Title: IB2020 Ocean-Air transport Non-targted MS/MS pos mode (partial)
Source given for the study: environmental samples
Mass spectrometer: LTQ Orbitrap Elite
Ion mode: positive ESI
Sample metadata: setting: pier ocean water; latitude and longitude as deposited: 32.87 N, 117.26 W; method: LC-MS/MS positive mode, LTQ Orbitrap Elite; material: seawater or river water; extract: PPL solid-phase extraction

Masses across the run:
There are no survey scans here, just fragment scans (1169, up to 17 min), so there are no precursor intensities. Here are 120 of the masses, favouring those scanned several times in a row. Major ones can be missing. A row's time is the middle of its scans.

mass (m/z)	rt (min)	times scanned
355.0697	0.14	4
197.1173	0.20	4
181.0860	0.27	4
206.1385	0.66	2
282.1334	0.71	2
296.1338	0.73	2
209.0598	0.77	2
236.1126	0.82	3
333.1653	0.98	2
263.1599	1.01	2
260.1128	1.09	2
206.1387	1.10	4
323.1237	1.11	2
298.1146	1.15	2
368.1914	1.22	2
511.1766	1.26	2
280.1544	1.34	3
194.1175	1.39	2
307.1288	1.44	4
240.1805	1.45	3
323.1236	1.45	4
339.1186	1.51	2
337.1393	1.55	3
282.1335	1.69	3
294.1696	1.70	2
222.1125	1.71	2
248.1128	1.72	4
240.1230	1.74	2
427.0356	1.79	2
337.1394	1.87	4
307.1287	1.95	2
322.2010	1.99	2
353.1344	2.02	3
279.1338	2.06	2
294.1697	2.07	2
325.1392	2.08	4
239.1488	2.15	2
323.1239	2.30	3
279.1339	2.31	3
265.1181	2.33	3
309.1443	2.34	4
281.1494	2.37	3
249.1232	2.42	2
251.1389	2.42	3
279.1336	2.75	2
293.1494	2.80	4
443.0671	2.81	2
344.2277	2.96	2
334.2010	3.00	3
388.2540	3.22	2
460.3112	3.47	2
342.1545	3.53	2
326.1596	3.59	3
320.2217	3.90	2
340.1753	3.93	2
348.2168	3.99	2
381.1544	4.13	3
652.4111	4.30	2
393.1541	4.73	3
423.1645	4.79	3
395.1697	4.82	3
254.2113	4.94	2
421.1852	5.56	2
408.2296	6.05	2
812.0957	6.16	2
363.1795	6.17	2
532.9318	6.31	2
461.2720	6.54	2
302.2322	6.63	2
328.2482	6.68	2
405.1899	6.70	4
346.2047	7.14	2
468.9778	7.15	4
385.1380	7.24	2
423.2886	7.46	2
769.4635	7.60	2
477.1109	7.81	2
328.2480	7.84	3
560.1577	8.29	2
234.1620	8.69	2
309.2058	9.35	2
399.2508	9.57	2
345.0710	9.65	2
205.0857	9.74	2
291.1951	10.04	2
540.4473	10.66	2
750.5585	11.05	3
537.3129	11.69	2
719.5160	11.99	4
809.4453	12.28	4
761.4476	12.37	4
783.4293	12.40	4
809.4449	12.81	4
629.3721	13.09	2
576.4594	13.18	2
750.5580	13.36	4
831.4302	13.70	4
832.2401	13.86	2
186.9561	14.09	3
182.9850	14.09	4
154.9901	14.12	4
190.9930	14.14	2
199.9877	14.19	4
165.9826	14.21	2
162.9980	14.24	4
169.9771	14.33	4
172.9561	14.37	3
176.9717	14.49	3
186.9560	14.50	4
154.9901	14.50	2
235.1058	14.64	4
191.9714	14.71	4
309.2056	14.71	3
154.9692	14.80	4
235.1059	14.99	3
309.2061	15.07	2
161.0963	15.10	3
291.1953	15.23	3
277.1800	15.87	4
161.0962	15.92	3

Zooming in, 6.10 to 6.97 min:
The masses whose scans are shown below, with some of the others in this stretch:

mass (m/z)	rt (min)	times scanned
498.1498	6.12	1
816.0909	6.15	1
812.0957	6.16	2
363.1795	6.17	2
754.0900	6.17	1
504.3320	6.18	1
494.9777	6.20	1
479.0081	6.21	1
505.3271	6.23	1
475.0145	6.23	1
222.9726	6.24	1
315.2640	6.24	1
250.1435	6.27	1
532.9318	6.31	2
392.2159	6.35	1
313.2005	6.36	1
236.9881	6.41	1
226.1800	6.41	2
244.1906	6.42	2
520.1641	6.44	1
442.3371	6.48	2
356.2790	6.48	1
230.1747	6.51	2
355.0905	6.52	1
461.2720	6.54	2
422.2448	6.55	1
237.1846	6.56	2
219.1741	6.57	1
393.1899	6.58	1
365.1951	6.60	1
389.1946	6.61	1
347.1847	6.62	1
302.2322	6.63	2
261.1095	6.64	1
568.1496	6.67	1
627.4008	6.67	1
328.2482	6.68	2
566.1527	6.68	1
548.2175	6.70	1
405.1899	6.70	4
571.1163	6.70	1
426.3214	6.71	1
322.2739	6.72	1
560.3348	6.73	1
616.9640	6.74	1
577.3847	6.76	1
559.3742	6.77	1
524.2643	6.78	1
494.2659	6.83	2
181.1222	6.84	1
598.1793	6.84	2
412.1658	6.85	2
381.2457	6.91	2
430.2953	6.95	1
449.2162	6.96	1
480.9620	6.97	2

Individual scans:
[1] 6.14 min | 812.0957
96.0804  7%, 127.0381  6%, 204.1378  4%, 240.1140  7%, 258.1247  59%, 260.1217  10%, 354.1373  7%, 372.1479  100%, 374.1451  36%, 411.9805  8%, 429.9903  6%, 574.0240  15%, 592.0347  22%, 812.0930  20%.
By mass alone: 127.0381 C6H7O3+, 96.0804 C6H10N+.

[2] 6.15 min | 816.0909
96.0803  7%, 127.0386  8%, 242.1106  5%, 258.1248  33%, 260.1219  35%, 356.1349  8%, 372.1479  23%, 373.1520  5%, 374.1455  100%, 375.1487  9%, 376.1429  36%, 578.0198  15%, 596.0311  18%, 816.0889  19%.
By mass alone: 127.0386 C6H7O3+, 96.0803 C6H10N+.

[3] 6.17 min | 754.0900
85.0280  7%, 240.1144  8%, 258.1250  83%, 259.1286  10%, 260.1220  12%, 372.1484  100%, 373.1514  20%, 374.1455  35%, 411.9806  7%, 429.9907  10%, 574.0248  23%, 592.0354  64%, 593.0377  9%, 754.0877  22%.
Precursor loses C6H10O5 to 592.0354, C6H12O6 to 574.0248. By mass alone: 85.0280 C4H5O2+.

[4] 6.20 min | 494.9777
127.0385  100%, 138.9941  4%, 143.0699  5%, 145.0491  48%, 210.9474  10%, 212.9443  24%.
By mass alone: 145.0491 C6H9O4+, 143.0699 C7H11O3+, 127.0385 C6H7O3+.

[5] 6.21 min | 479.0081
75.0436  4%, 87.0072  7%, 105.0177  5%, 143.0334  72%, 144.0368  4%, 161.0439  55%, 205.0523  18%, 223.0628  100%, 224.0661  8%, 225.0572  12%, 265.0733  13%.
By mass alone: 161.0439 C6H9O5+, 143.0334 C6H7O4+, 105.0177 C3H5O4+, 87.0072 C3H3O3+.

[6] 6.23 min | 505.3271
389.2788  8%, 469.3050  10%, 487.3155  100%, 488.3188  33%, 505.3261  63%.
C28H45N2O6+; most likely C28H44N2O6 as [M+H]+. No structure assigned.
Fragment ions: m/z 505.3261 precursor; m/z 487.3155 C28H43N2O5+ (loss of H2O); m/z 469.3050 C28H41N2O4+ (loss of 2 H2O); m/z 389.2788 C23H37N2O3+

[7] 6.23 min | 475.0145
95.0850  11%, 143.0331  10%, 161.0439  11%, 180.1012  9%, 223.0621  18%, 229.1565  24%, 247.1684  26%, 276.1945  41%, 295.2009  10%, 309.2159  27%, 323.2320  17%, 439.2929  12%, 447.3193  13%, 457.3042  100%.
Likely metal adduct ion. A better scan would help confirm this.

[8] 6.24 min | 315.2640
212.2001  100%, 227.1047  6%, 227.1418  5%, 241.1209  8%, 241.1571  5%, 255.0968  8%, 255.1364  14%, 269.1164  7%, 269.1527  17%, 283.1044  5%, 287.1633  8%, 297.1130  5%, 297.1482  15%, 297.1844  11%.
[M+H]+ of C17H34N2O3; best candidate, uncertain: 2-[3-(decanoylamino)propyl-dimethylazaniumyl]acetate, CCCCCCCCCC(=O)NCCC[N+](C)(C)CC(=O)[O-].
Fragment ions: m/z 212.2001 C13H26NO+
Chance of each structure for C17H34N2O3 [M+H]+: 2-[3-(decanoylamino)propyl-dimethylazaniumyl]acetate, CCCCCCCCCC(=O)NCCC[N+](C)(C)CC(=O)[O-] 68%; none of these 32%

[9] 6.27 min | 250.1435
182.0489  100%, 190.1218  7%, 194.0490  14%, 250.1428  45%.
Composition C14H20NO3+; not identified further. A better scan would help confirm this.

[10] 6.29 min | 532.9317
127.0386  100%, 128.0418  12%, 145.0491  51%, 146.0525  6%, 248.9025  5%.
By mass alone: 145.0491 C6H9O4+, 127.0386 C6H7O3+.

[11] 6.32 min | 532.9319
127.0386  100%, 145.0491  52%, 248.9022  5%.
By mass alone: 145.0491 C6H9O4+, 127.0386 C6H7O3+.

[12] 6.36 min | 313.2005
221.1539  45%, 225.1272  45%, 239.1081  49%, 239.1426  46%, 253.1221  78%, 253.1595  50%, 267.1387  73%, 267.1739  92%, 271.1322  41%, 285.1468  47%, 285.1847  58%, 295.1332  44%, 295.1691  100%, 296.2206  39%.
Best ion formula, uncertain: C17H29O5+.

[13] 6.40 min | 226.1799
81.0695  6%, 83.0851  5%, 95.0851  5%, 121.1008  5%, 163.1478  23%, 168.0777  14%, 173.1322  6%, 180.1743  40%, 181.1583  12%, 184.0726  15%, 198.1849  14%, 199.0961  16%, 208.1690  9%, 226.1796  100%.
Precursor loses H2O to 208.1690, CO to 198.1849, CH3NO to 181.1583, CH2O2 to 180.1743. By mass alone: 163.1478 C12H19+, 121.1008 C9H13+, 95.0851 C7H11+, 83.0851 C6H11+, 81.0695 C6H9+.

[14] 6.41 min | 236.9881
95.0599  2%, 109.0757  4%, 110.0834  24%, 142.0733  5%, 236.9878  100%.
Not annotated.

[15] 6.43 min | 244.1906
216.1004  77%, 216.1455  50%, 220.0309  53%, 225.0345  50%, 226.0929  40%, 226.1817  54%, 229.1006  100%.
Composition C13H26NO3+; not identified further. A better scan would help confirm this.

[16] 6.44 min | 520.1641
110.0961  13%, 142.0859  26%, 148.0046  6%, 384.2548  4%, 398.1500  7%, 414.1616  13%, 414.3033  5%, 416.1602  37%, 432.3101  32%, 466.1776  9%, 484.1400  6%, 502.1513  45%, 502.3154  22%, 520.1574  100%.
Precursor loses H2O to 502.1513. By mass alone: 142.0859 C7H12NO2+, 110.0961 C7H12N+.

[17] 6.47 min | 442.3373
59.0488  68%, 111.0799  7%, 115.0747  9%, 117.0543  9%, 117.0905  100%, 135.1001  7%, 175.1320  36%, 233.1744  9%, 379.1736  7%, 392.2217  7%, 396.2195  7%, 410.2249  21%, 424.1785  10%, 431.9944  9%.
[M+NH4]+ of C21H44O8, probably PPG (7), CC(O)COC(C)COC(C)COC(C)COC(C)COC(C)COC(C)CO. Class: Organooxygen compounds.
Fragment ions: m/z 233.1744 C12H25O4+; m/z 175.1320 C9H19O3+; m/z 135.1001 C6H15O3+; m/z 117.0905 C6H13O2+; m/z 117.0543 C5H9O3+; m/z 115.0747 C6H11O2+; m/z 111.0799 C7H11O+; m/z 59.0488 C3H7O+
Chance of each structure for C21H44O8 [M+NH4]+: PPG (7), CC(O)COC(C)COC(C)COC(C)COC(C)COC(C)COC(C)CO 83%; none of these 17%

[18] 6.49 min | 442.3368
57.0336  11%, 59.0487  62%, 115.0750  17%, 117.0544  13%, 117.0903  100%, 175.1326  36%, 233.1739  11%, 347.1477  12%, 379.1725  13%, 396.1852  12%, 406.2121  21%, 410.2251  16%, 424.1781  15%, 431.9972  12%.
[M+NH4]+ of C21H44O8, probably PPG (7), CC(O)COC(C)COC(C)COC(C)COC(C)COC(C)COC(C)CO. Class: Organooxygen compounds.
Fragment ions: m/z 233.1739 C12H25O4+; m/z 175.1326 C9H19O3+; m/z 117.0903 C6H13O2+; m/z 117.0544 C5H9O3+; m/z 115.0750 C6H11O2+; m/z 59.0487 C3H7O+; m/z 57.0336 C3H5O+
Chance of each structure for C21H44O8 [M+NH4]+: PPG (7), CC(O)COC(C)COC(C)COC(C)COC(C)COC(C)COC(C)CO 83%; none of these 17%

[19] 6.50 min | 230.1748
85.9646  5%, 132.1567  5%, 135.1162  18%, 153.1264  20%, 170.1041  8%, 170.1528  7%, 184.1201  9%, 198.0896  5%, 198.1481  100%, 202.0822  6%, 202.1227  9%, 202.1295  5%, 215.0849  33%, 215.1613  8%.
C12H24NO3+; most likely C12H23NO3 as [M+H]+. No structure assigned. A better scan would help confirm this.
Fragment ions: m/z 198.1481 C11H20NO2+ (loss of CH4O); m/z 170.1528 C10H20NO+ (loss of C2H4O2); m/z 153.1264 C10H17O+ (loss of C2H7NO2); m/z 135.1162 C10H15+

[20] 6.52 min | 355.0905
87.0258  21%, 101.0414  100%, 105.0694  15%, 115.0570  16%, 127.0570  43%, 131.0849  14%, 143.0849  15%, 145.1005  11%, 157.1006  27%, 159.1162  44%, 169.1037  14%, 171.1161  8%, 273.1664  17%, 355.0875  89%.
By mass alone: 157.1006 C12H13+, 145.1005 C11H13+, 143.0849 C11H11+, 131.0849 C10H11+, 105.0694 C8H9+.

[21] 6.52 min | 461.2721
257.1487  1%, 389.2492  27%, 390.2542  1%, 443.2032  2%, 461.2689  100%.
C21H42NaO9+; most likely C21H42O9 as [M+Na]+. No structure assigned. A better scan would help confirm this.
Fragment ions: m/z 461.2689 precursor; m/z 389.2492 C18H38NaO7+ (loss of C3H4O2)
Chance of each structure for C21H42O9 [M+Na]+: CCCCCCOCCOCCOCCOCCOCCOCCOCCC(=O)O 42%; CC(O)COC(C)COC(C)COC(C)COC(C)COC(C)COCCC(=O)O 6%; none of these 52%

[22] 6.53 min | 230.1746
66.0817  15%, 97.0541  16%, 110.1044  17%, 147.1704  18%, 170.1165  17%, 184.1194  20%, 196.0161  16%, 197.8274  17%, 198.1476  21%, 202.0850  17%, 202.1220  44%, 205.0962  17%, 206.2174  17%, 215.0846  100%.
Composition C12H24NO3+; not identified further. A better scan would help confirm this.

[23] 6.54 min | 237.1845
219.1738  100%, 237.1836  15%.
[M+H]+ of C15H24O2; best candidate, uncertain: CC1=CC2C(CC1=O)C(C)CC(O)C2C(C)C.
Fragment ions: m/z 237.1836 precursor; m/z 219.1738 C15H23O+ (loss of H2O)
Chance of each structure for C15H24O2 [M+H]+: CC1=CC2C(CC1=O)C(C)CC(O)C2C(C)C 54%; CC1CCCC2=CC(=O)C(C(C)(C)O)CC21C 3%; 10alpha-hydroxyamorph-4-en-3-one, CC1=CC2C(C(C)C)CCC(C)(O)C2CC1=O 3%; none of these 40%

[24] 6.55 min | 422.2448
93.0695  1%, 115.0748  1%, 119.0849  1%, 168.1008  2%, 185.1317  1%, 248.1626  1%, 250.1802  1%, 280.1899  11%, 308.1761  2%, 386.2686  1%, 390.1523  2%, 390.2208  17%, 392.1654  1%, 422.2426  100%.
By mass alone: 119.0849 C9H11+, 115.0748 C6H11O2+, 93.0695 C7H9+.

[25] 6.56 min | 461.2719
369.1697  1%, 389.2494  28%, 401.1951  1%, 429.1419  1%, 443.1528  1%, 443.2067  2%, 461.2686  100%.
C21H42NaO9+; most likely C21H42O9 as [M+Na]+. No structure assigned. A better scan would help confirm this.
Fragment ions: m/z 461.2686 precursor; m/z 389.2494 C18H38NaO7+ (loss of C3H4O2)
Chance of each structure for C21H42O9 [M+Na]+: CCCCCCOCCOCCOCCOCCOCCOCCOCCC(=O)O 42%; CC(O)COC(C)COC(C)COC(C)COC(C)COC(C)COCCC(=O)O 6%; none of these 52%

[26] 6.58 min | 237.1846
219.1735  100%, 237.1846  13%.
[M+H]+ of C15H24O2; best candidate, uncertain: CC1=CC2C(CC1=O)C(C)CC(O)C2C(C)C.
Fragment ions: m/z 237.1846 precursor; m/z 219.1735 C15H23O+ (loss of H2O)
Chance of each structure for C15H24O2 [M+H]+: CC1=CC2C(CC1=O)C(C)CC(O)C2C(C)C 54%; CC1CCCC2=CC(=O)C(C(C)(C)O)CC21C 3%; 10alpha-hydroxyamorph-4-en-3-one, CC1=CC2C(C(C)C)CCC(C)(O)C2CC1=O 3%; none of these 40%

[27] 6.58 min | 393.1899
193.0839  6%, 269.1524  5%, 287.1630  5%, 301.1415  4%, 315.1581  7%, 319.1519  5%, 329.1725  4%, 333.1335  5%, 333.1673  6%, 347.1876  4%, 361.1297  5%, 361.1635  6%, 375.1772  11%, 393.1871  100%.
C21H29O7+; most likely C21H28O7 as [M+H]+. No structure assigned.
Fragment ions: m/z 393.1871 precursor; m/z 361.1635 C20H25O6+ (loss of CH4O); m/z 333.1673 C19H25O5+ (loss of C2H4O2); m/z 329.1725 C20H25O4+ (loss of CH2O2 + H2O); m/z 319.1519 C18H23O5+ (loss of C3H6O2); m/z 315.1581 C19H23O4+ (loss of C2H6O3); m/z 301.1415 C18H21O4+ (loss of C3H8O3); m/z 287.1630 C18H23O3+; m/z 269.1524 C18H21O2+
Chance of each structure for C21H28O7 [M+H]+: COC1=C(C)C2CC(=O)OC3C(O)C4C(C)CC(O)C(=O)C4(C)C(C1=O)C23C 4%; COC1=CC(=O)C2CC3OC(=O)CC4C(C)C(OC)C(O)C(C2(C)C1=O)C34C 4%; Picrasin G, COC1=C(C)C2(O)CC(=O)OC3CC4C(C)CC(O)C(=O)C4(C)C(C1=O)C32C 4%; none of these 88%

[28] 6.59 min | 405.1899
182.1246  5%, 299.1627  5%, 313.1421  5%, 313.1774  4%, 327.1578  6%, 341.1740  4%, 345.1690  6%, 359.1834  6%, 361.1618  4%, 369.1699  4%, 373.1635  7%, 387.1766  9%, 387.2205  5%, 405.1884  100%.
C22H29O7+; most likely C22H28O7 as [M+H]+. No structure assigned.
Fragment ions: m/z 405.1884 precursor; m/z 373.1635 C21H25O6+ (loss of CH4O); m/z 359.1834 C21H27O5+ (loss of CH2O2); m/z 345.1690 C20H25O5+ (loss of C2H4O2); m/z 341.1740 C21H25O4+ (loss of CH2O2 + H2O); m/z 327.1578 C20H23O4+ (loss of C2H6O3); m/z 313.1421 C19H21O4+ (loss of C3H8O3); m/z 299.1627 C19H23O3+
Chance of each structure for C22H28O7 [M+H]+: COC1=C(OC)C(=O)C2(C)C(C1)CC1OC(=O)CC3C(C)=C(OC)C(=O)C2C13C 4%; COC1=CC(C)C2CC3OC(=O)C(O)C4C(C)=C(OC)C(=O)C(C2(C)C1=O)C34C 3%; COC1=CC(C)C2CC3OC(=O)CC4(O)C(C)=C(OC)C(=O)C(C2(C)C1=O)C34C 3%; none of these 90%

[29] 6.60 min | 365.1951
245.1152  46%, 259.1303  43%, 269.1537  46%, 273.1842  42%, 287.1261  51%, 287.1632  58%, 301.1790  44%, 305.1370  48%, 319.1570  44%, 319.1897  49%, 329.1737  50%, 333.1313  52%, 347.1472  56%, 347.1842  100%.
Precursor loses H2O to 347.1842, 2 H2O to 329.1737, CH2O2 to 319.1897, CH2O2 + H2O to 301.1790.

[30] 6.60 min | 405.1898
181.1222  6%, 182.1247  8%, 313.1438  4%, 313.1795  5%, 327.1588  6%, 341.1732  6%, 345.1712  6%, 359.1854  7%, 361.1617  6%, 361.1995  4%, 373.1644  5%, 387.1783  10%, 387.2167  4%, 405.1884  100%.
Best ion formula, uncertain: C22H29O7+.

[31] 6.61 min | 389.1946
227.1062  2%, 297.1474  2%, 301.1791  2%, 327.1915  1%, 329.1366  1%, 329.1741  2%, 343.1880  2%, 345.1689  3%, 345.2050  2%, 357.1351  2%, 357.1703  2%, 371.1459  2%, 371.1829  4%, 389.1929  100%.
[M+H]+ of C22H28O6; best candidate, uncertain: Quassin, COC1=CC(C)C2CC3OC(=O)CC4C(C)=C(OC)C(=O)C(C2(C)C1=O)C34C. A better scan would help confirm this.
Fragment ions: m/z 389.1929 precursor; m/z 371.1829 C22H27O5+ (loss of H2O); m/z 345.2050 C21H29O4+ (loss of CO2); m/z 345.1689 C20H25O5+ (loss of C2H4O); m/z 343.1880 C21H27O4+ (loss of CH2O2); m/z 329.1741 C20H25O4+ (loss of C2H4O2); m/z 329.1366 C19H21O5+ (loss of C3H8O); m/z 301.1791 C19H25O3+ (loss of C3H4O3); m/z 297.1474 C19H21O3+ (loss of C3H8O3); m/z 227.1062 C15H15O2+
Chance of each structure for C22H28O6 [M+H]+: Quassin, COC1=CC(C)C2CC3OC(=O)CC4C(C)=C(OC)C(=O)C(C2(C)C1=O)C34C 64%; COC1=CC(C)C2CC3OC(=O)C=C4C(C)C5OCOC5C(C43C)C2(C)C1=O 4%; CCOC1C2(C(C)C)OC2C2OC23C2(C)CCC4=C(COC4=O)C2CC2OC213 4%; COC1(C)C2(C(C)C)OC2C2OC23C2(C)CCC4=C(COC4=O)C2CC2OC213 3%; none of these 25%

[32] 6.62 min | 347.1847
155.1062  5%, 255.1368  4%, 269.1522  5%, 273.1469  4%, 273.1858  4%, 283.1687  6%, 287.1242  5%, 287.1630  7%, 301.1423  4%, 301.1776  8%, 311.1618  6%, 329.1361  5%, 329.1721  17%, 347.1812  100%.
Precursor loses H2O to 329.1721, 2 H2O to 311.1618, CH2O2 to 301.1776, C2H4O2 to 287.1630. By mass alone: 155.1062 C9H15O2+.

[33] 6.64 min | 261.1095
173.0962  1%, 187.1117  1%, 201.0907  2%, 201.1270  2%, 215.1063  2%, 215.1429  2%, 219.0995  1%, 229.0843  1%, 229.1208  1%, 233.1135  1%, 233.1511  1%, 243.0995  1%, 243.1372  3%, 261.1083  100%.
Best ion formula, uncertain: C13H18NaO4+. A better scan would help confirm this.

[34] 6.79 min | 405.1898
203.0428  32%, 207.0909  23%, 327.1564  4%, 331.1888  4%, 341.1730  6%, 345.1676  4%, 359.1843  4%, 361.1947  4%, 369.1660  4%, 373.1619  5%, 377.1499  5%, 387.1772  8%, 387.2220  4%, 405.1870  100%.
Composition C22H29O7+; not identified further. A better scan would help confirm this.

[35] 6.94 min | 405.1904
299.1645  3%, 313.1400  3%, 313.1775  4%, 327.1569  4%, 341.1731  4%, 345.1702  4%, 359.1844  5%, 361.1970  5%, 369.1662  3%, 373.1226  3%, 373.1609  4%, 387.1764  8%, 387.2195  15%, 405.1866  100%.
Precursor loses CH2O2 to 359.1844, CH2O2 + H2O to 341.1731.

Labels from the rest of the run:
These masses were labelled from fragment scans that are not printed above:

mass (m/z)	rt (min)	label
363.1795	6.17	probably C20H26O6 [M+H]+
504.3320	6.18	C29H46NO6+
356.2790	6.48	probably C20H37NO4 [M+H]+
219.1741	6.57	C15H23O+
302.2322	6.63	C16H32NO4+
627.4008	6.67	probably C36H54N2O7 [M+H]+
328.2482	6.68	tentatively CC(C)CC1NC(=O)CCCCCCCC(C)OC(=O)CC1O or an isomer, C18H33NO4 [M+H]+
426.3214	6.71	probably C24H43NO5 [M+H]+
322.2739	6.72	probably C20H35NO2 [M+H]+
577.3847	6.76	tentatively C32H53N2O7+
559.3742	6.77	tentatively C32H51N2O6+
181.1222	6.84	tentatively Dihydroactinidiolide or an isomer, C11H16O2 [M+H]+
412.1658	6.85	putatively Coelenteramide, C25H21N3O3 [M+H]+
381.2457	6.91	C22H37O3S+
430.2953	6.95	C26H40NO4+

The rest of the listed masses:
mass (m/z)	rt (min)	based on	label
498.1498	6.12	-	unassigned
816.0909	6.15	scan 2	unassigned
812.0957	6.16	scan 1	unassigned
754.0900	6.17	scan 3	unassigned
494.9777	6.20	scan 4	unassigned
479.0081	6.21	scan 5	unassigned
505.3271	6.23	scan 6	probably C28H44N2O6 [M+H]+
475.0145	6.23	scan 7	probably a metal adduct ion
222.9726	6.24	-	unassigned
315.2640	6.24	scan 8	tentatively 2-[3-(decanoylamino)propyl-dimethylazaniumyl]acetate, C17H34N2O3 [M+H]+, usually a lab contaminant
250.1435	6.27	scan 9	probably C14H20NO3+
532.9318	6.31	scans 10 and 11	unassigned
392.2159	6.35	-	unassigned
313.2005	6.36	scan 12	tentatively C17H29O5+
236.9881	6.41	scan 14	unassigned
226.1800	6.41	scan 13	unassigned
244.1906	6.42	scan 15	probably C13H26NO3+
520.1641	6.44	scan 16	unassigned
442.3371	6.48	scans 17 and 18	likely PPG (7), C21H44O8 [M+NH4]+, usually a lab contaminant
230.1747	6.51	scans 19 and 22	probably C12H23NO3 [M+H]+
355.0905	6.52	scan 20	unassigned
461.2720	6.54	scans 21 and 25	probably C21H42O9 [M+Na]+
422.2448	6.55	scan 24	unassigned
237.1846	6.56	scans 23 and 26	tentatively CC1=CC2C(CC1=O)C(C)CC(O)C2C(C)C, C15H24O2 [M+H]+
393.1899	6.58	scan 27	probably C21H28O7 [M+H]+
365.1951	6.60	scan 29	unassigned
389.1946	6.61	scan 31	tentatively Quassin, C22H28O6 [M+H]+
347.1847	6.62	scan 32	unassigned
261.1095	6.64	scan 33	tentatively C13H18NaO4+
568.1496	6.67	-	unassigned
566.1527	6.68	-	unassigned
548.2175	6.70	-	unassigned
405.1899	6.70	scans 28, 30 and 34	probably C22H28O7 [M+H]+
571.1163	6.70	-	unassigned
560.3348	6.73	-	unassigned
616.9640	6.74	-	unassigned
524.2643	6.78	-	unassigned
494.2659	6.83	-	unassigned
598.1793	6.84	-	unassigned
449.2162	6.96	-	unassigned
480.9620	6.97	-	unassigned